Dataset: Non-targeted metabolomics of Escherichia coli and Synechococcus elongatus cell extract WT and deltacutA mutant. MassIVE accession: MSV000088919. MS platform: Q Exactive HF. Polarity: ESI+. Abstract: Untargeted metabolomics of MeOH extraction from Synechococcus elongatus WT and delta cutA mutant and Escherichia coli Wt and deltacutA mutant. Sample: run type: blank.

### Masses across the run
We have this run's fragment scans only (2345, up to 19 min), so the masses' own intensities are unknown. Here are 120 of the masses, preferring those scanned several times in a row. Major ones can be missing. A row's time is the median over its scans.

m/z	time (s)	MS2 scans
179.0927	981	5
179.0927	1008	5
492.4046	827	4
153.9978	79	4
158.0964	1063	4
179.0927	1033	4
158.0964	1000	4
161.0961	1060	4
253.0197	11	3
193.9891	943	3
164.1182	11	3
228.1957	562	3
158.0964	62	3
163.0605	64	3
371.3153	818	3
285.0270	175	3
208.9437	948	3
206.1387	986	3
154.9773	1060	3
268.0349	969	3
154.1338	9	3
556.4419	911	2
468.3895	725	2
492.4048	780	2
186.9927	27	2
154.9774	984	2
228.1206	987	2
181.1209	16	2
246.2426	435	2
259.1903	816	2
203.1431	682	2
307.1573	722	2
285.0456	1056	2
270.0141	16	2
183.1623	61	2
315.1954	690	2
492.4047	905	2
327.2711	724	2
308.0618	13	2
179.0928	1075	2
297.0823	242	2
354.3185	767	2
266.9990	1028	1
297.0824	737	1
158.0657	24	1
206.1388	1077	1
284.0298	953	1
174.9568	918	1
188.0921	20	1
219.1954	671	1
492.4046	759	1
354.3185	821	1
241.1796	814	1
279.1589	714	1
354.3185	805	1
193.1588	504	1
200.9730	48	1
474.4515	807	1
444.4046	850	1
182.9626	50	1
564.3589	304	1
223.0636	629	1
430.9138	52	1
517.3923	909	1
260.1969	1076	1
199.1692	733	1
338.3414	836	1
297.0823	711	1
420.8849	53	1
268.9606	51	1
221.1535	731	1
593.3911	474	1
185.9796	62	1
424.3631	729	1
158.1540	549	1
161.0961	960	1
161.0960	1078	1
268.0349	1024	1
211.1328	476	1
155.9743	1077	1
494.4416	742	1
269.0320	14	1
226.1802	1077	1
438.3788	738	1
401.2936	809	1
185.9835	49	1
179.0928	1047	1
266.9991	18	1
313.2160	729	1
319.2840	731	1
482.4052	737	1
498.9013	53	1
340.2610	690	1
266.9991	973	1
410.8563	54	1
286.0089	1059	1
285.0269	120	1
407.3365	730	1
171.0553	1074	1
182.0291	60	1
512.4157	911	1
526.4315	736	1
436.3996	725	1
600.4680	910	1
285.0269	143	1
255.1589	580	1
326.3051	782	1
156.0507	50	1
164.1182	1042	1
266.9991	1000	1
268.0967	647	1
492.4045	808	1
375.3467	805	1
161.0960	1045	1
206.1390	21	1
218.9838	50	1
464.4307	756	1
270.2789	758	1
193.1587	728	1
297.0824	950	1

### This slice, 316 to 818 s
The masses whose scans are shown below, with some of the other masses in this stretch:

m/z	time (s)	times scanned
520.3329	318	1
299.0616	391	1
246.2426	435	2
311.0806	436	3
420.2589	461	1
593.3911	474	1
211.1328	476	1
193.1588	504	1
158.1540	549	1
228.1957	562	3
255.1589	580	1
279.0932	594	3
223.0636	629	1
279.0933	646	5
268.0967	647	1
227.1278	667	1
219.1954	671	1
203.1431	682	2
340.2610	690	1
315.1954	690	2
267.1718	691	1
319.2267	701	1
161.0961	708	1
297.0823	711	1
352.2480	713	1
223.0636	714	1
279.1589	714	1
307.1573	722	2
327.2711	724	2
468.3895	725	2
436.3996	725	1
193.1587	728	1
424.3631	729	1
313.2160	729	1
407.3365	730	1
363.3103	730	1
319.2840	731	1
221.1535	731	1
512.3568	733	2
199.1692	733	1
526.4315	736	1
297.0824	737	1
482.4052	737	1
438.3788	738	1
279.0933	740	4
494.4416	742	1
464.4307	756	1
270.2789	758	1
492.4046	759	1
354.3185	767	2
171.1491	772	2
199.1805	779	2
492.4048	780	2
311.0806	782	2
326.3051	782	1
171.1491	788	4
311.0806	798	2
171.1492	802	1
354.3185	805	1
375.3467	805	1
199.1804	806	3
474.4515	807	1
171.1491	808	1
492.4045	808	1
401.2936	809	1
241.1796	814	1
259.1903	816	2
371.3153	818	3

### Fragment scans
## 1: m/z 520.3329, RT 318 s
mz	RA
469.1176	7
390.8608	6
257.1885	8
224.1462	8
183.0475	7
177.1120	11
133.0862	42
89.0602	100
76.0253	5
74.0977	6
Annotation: Assigned product ions: 133.0862 C6H13O3+, 89.0602 C4H9O2+. Likely undecaethylene glycol, OCCOCCOCCOCCOCCOCCOCCOCCOCCOCCOCCO (C22H46O12, [M+NH4]+). (p = 0.86).
Possible structures for C22H46O12 [M+NH4]+ (probability): undecaethylene glycol, OCCOCCOCCOCCOCCOCCOCCOCCOCCOCCOCCO, p=0.86; other, p=0.14

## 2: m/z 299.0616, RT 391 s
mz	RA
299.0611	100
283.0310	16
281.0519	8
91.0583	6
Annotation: Reads as metal adduct ion. (p = 0.52)

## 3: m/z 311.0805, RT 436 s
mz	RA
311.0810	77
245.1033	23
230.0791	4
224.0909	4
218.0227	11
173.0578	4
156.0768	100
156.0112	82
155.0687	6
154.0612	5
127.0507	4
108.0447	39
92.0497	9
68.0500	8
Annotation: Peaks explained: 245.1033 C12H13N4O2+, 156.0768 C6H10N3O2+, 156.0112 C6H6NO2S+, 108.0447 C6H6NO+. Putatively Sulfadimethoxine (C12H14N4O4S, [M+H]+): COc1cc(NS(=O)(=O)c2ccc(N)cc2)nc(OC)n1

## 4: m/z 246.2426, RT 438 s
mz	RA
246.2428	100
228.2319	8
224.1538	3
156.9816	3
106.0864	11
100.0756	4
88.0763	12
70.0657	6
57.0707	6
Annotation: Fragment formulas: 228.2319 C14H30NO+, 57.0707 C4H9+. Ion formula C14H32NO2+; adduct and structure open. (p = 1.00)

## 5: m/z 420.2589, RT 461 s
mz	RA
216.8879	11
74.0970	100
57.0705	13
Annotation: Fragments with one fitting formula: 74.0970 C4H12N+. Ranked ion formulas (unconfirmed): C20H38NO8+, score 0.50.

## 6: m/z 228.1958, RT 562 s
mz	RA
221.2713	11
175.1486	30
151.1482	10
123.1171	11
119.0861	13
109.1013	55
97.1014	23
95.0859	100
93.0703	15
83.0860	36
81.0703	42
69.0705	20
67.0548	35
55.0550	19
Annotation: Fragment formulas: 175.1486 C13H19+, 109.1013 C8H13+, 95.0859 C7H11+, 83.0860 C6H11+, 81.0703 C6H9+, 67.0548 C5H7+. Ion formula C13H26NO2+; adduct and structure open. (p = 1.00)

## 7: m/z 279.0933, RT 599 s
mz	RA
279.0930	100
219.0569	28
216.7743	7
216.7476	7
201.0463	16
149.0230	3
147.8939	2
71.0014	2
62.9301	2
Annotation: Neutral losses: C6H6 to 201.0463. Ion formula probably C18H16OP+. This scan alone may not settle the call.

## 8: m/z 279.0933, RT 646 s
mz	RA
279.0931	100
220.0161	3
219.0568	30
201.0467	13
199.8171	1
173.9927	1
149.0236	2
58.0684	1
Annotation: Neutral losses: C6H6 to 201.0467. Ion formula probably C18H16OP+.

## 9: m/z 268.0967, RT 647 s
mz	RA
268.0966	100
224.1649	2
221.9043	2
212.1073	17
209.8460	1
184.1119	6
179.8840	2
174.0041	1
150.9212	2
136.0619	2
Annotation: Ion formula C16H14NO3+; adduct and structure open. This scan alone may not settle the call. (p = 0.98)

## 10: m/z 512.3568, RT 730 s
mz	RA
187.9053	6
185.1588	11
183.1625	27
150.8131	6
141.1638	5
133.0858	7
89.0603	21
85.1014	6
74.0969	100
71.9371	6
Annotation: Fragments with one fitting formula: 141.1638 C10H21+, 133.0858 C6H13O3+, 89.0603 C4H9O2+, 85.1014 C6H13+, 74.0969 C4H12N+. Often a marker: 89.0603 (polyethylene glycol unit); isomers are possible. Ranked ion formulas (unconfirmed): C28H50NO7+, score 0.26.

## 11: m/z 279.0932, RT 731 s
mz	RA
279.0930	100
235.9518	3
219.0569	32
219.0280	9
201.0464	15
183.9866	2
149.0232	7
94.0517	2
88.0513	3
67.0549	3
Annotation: Neutral losses: C6H6 to 201.0464. Ion formula probably C18H16OP+.

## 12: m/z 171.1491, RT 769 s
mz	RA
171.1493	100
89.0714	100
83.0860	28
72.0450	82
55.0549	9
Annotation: Fragments: 89.0714 C3H9N2O+, 83.0860 C6H11+, 72.0450 C3H6NO+, 55.0549 C4H7+. Ion C9H19N2O+, likely [M+H]+ of C9H18N2O; structure open. (p = 0.91).
Possible structures for C9H18N2O [M+H]+ (probability): 3-Cyclohexyl-1,1-dimethylurea, CN(C)C(=O)NC1CCCCC1, p=0.28; other, p=0.72

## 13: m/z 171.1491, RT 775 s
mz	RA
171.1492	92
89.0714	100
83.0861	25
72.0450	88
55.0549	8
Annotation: Fragments: 89.0714 C3H9N2O+, 72.0450 C3H6NO+. Ion C9H19N2O+, likely [M+H]+ of C9H18N2O; structure open. (p = 0.90).
Possible structures for C9H18N2O [M+H]+ (probability): 3-Cyclohexyl-1,1-dimethylurea, CN(C)C(=O)NC1CCCCC1, p=0.28; other, p=0.72

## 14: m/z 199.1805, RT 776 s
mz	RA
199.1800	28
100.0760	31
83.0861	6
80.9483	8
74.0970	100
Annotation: Peaks explained: 100.0760 C5H10NO+, 83.0861 C6H11+, 74.0970 C4H12N+. Ion C11H23N2O+, likely [M+H]+ of C11H22N2O; structure open. (p = 0.95).
Possible structures for C11H22N2O [M+H]+ (probability): 3-cyclohexyl-1,1-diethylurea, CCN(CC)C(=O)NC1CCCCC1, p=0.20; other, p=0.80

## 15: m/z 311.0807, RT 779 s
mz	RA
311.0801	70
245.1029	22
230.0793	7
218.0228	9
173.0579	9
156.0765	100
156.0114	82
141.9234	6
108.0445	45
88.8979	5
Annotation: Fragments: 245.1029 C12H13N4O2+, 218.0228 C6H8N3O4S+, 156.0765 C6H10N3O2+, 156.0114 C6H6NO2S+, 108.0445 C6H6NO+. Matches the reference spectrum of Sulfadimethoxine. Formula C12H14N4O4S, ion [M+H]+, structure c1cc(S(=O)(=O)Nc2cc(OC)nc(OC)n2)ccc1N.

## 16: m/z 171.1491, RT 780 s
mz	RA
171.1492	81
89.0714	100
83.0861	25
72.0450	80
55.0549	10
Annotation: Assigned product ions: 89.0714 C3H9N2O+, 83.0861 C6H11+, 72.0450 C3H6NO+, 55.0549 C4H7+. Ion C9H19N2O+, likely [M+H]+ of C9H18N2O; structure open. (p = 0.91).
Possible structures for C9H18N2O [M+H]+ (probability): 3-Cyclohexyl-1,1-dimethylurea, CN(C)C(=O)NC1CCCCC1, p=0.28; other, p=0.72

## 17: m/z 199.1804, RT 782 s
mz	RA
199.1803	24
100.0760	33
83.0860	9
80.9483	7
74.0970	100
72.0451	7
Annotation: Peaks explained: 100.0760 C5H10NO+, 83.0860 C6H11+, 74.0970 C4H12N+, 72.0451 C3H6NO+. Ion C11H23N2O+, likely [M+H]+ of C11H22N2O; structure open. (p = 0.95). Class: Organic carbonic acids and derivatives.
Possible structures for C11H22N2O [M+H]+ (probability): 3-cyclohexyl-1,1-diethylurea, CCN(CC)C(=O)NC1CCCCC1, p=0.20; other, p=0.80

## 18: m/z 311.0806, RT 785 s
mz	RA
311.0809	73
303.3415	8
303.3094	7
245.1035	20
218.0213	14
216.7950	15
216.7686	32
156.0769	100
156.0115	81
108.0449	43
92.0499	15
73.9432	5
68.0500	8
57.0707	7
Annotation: Fragment formulas: 245.1035 C12H13N4O2+, 156.0769 C6H10N3O2+, 156.0115 C6H6NO2S+, 108.0449 C6H6NO+. C12H14N4O4S, [M+H]+: Sulfadimethoxine or an isomer (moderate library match). COc1cc(NS(=O)(=O)c2ccc(N)cc2)nc(OC)n1 The spectrum does not separate it from Sulfadoxine (COc1ncnc(NS(=O)(=O)c2ccc(N)cc2)c1OC).

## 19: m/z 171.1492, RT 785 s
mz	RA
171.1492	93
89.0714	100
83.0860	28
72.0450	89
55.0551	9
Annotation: Assigned product ions: 89.0714 C3H9N2O+, 83.0860 C6H11+, 72.0450 C3H6NO+. Ion C9H19N2O+, likely [M+H]+ of C9H18N2O; structure open. (p = 0.91).
Possible structures for C9H18N2O [M+H]+ (probability): 3-Cyclohexyl-1,1-dimethylurea, CN(C)C(=O)NC1CCCCC1, p=0.28; other, p=0.72

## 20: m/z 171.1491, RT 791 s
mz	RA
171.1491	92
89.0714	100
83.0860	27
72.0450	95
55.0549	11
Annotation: Assigned ions: 89.0714 C3H9N2O+, 83.0860 C6H11+, 72.0450 C3H6NO+, 55.0549 C4H7+. Ion C9H19N2O+, likely [M+H]+ of C9H18N2O; structure open. (p = 0.91).
Possible structures for C9H18N2O [M+H]+ (probability): 3-Cyclohexyl-1,1-dimethylurea, CN(C)C(=O)NC1CCCCC1, p=0.28; other, p=0.72

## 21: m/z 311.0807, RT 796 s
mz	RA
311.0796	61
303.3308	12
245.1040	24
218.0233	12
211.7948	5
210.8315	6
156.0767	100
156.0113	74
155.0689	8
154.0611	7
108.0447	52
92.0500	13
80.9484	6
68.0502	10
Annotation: Fragments: 245.1040 C12H13N4O2+, 218.0233 C6H8N3O4S+, 156.0767 C6H10N3O2+, 156.0113 C6H6NO2S+, 108.0447 C6H6NO+, 92.0500 C6H6N+. Neutral formula C12H14N4O4S ([M+H]+); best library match Sulfadimethoxine, SMILES COc1cc(NS(=O)(=O)c2ccc(N)cc2)nc(OC)n1. Could also be Sulfadoxine (COc1ncnc(NS(=O)(=O)c2ccc(N)cc2)c1OC).

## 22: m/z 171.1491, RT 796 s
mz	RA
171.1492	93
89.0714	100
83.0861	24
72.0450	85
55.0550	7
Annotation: Peaks explained: 89.0714 C3H9N2O+, 83.0861 C6H11+, 72.0450 C3H6NO+, 55.0550 C4H7+. Ion C9H19N2O+, likely [M+H]+ of C9H18N2O; structure open. (p = 0.91).
Possible structures for C9H18N2O [M+H]+ (probability): 3-Cyclohexyl-1,1-dimethylurea, CN(C)C(=O)NC1CCCCC1, p=0.28; other, p=0.72

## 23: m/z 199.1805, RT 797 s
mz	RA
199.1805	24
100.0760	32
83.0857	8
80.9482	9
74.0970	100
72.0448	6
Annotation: Assigned product ions: 100.0760 C5H10NO+, 83.0857 C6H11+, 74.0970 C4H12N+, 72.0448 C3H6NO+. Ion C11H23N2O+, likely [M+H]+ of C11H22N2O; structure open. (p = 0.96).
Possible structures for C11H22N2O [M+H]+ (probability): 3-cyclohexyl-1,1-diethylurea, CCN(CC)C(=O)NC1CCCCC1, p=0.20; other, p=0.80

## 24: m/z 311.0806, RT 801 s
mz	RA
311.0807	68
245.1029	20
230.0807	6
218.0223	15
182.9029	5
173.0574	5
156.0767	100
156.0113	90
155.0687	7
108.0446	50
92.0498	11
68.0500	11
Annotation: Fragment formulas: 156.0767 C6H10N3O2+, 156.0113 C6H6NO2S+. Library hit: Sulfadimethoxine; C12H14N4O4S; [M+H]+; COc1cc(NS(=O)(=O)c2ccc(N)cc2)nc(OC)n1.

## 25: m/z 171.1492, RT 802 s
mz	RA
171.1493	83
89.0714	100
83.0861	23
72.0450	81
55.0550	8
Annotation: Peaks explained: 89.0714 C3H9N2O+, 83.0861 C6H11+, 72.0450 C3H6NO+. Ion C9H19N2O+, likely [M+H]+ of C9H18N2O; structure open. (p = 0.91).
Possible structures for C9H18N2O [M+H]+ (probability): 3-Cyclohexyl-1,1-dimethylurea, CN(C)C(=O)NC1CCCCC1, p=0.28; other, p=0.72

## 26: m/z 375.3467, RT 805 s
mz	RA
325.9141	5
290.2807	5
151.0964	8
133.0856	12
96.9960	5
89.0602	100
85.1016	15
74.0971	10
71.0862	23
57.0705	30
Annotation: Assigned ions: 151.0964 C6H15O4+, 85.1016 C6H13+, 71.0862 C5H11+, 57.0705 C4H9+. Tentatively 1-[2-[2-(2-butoxyethoxy)ethoxy]ethoxy]dodecane, CCCCCCCCCCCCOCCOCCOCCOCCCC or a related isomer (C22H46O4, [M+H]+). (p = 0.60)

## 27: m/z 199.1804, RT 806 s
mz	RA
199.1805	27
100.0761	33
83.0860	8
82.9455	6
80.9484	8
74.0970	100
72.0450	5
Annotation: Fragment formulas: 100.0761 C5H10NO+, 83.0860 C6H11+, 74.0970 C4H12N+, 72.0450 C3H6NO+. Ion C11H23N2O+, likely [M+H]+ of C11H22N2O; structure open. (p = 0.95).
Possible structures for C11H22N2O [M+H]+ (probability): 3-cyclohexyl-1,1-diethylurea, CCN(CC)C(=O)NC1CCCCC1, p=0.20; other, p=0.80

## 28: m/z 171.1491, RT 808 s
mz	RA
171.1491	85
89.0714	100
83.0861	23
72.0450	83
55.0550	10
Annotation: Fragment formulas: 89.0714 C3H9N2O+, 72.0450 C3H6NO+. Ion C9H19N2O+, likely [M+H]+ of C9H18N2O; structure open. (p = 0.91).
Possible structures for C9H18N2O [M+H]+ (probability): 3-Cyclohexyl-1,1-dimethylurea, CN(C)C(=O)NC1CCCCC1, p=0.28; other, p=0.72

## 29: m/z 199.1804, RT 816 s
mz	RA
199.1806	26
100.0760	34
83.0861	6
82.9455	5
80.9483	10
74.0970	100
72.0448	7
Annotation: Fragments: 100.0760 C5H10NO+, 83.0861 C6H11+, 74.0970 C4H12N+, 72.0448 C3H6NO+. Ion C11H23N2O+, likely [M+H]+ of C11H22N2O; structure open. (p = 0.96). Class: Organic carbonic acids and derivatives.
Possible structures for C11H22N2O [M+H]+ (probability): 3-cyclohexyl-1,1-diethylurea, CCN(CC)C(=O)NC1CCCCC1, p=0.20; other, p=0.80

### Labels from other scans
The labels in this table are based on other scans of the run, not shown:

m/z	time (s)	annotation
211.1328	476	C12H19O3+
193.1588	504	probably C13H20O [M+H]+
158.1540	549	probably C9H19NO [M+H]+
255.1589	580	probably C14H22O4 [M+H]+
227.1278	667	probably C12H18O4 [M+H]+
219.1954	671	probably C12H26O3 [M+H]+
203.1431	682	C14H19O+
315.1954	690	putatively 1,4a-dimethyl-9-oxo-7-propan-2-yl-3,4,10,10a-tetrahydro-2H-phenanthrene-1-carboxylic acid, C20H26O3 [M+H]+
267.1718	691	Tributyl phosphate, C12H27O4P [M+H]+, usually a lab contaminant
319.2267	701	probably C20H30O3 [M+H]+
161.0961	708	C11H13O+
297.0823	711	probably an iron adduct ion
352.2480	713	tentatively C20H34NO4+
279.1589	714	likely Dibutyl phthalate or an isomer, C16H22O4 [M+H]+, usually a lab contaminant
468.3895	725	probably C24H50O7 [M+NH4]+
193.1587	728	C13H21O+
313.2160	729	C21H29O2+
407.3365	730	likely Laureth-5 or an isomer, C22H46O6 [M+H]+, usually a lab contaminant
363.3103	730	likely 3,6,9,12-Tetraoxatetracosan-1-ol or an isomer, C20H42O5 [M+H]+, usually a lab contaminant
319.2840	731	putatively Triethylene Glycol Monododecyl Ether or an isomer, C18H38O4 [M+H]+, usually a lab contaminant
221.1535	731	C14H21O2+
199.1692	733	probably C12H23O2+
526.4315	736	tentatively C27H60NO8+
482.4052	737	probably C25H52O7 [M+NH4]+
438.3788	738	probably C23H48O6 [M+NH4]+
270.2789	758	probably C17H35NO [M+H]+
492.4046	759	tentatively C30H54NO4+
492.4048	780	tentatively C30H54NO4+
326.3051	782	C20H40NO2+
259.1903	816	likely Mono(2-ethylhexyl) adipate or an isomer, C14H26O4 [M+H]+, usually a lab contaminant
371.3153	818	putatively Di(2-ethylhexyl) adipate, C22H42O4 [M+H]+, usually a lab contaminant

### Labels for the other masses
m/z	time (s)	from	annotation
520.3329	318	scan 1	likely undecaethylene glycol, C22H46O12 [M+NH4]+, usually a lab contaminant
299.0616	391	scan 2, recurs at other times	probably a metal adduct ion (perhaps background, or a peak's tail)
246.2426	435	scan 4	C14H32NO2+
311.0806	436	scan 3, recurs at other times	putatively Sulfadimethoxine, C12H14N4O4S [M+H]+, often an added standard (perhaps background, or a peak's tail)
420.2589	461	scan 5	no label
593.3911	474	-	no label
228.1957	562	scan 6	C13H26NO2+
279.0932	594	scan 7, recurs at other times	tentatively C18H16OP+ (perhaps background, or a peak's tail)
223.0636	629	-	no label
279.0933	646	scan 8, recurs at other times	tentatively C18H16OP+ (perhaps background, or a peak's tail)
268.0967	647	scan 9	probably C16H14NO3+
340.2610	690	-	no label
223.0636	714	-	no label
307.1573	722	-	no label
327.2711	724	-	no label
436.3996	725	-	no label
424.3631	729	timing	probably [M+NH4]+ of the molecule that gives 407.3365 (likely Laureth-5 or an isomer), usually a lab contaminant
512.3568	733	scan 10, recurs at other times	no label (perhaps background, or a peak's tail)
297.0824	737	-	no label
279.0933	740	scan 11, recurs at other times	tentatively C18H16OP+ (perhaps background, or a peak's tail)
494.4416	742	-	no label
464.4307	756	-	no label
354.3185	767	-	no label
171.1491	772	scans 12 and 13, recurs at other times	probably C9H18N2O [M+H]+ (perhaps background, or a peak's tail)
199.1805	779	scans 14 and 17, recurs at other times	probably C11H22N2O [M+H]+ (perhaps background, or a peak's tail)
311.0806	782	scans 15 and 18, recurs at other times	putatively Sulfadimethoxine, C12H14N4O4S [M+H]+, often an added standard (perhaps background, or a peak's tail)
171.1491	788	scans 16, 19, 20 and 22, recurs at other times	probably C9H18N2O [M+H]+ (perhaps background, or a peak's tail)
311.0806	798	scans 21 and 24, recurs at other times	putatively Sulfadimethoxine or an isomer, C12H14N4O4S [M+H]+, often an added standard (perhaps background, or a peak's tail)
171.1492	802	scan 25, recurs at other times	probably C9H18N2O [M+H]+ (perhaps background, or a peak's tail)
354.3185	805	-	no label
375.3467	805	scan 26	tentatively 1-[2-[2-(2-butoxyethoxy)ethoxy]ethoxy]dodecane or an isomer, C22H46O4 [M+H]+, usually a lab contaminant
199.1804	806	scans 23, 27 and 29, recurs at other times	probably C11H22N2O [M+H]+ (perhaps background, or a peak's tail)
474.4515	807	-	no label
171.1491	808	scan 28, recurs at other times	probably C9H18N2O [M+H]+ (perhaps background, or a peak's tail)
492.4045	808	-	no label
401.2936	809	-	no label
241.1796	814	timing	probably [M+H-H2O]+ of the molecule that gives 259.1903 (likely Mono(2-ethylhexyl) adipate or an isomer), usually a lab contaminant

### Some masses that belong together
- At 730 s, 2 masses probably come from one molecule, likely Laureth-5 or an isomer (C22H46O6), usually a lab contaminant: 407.3365 [M+H]+ and 424.3631 [M+NH4]+.
- At 816 s, 2 masses probably come from one molecule, likely Mono(2-ethylhexyl) adipate or an isomer (C14H26O4), usually a lab contaminant: 259.1903 [M+H]+ and 241.1796 [M+H-H2O]+.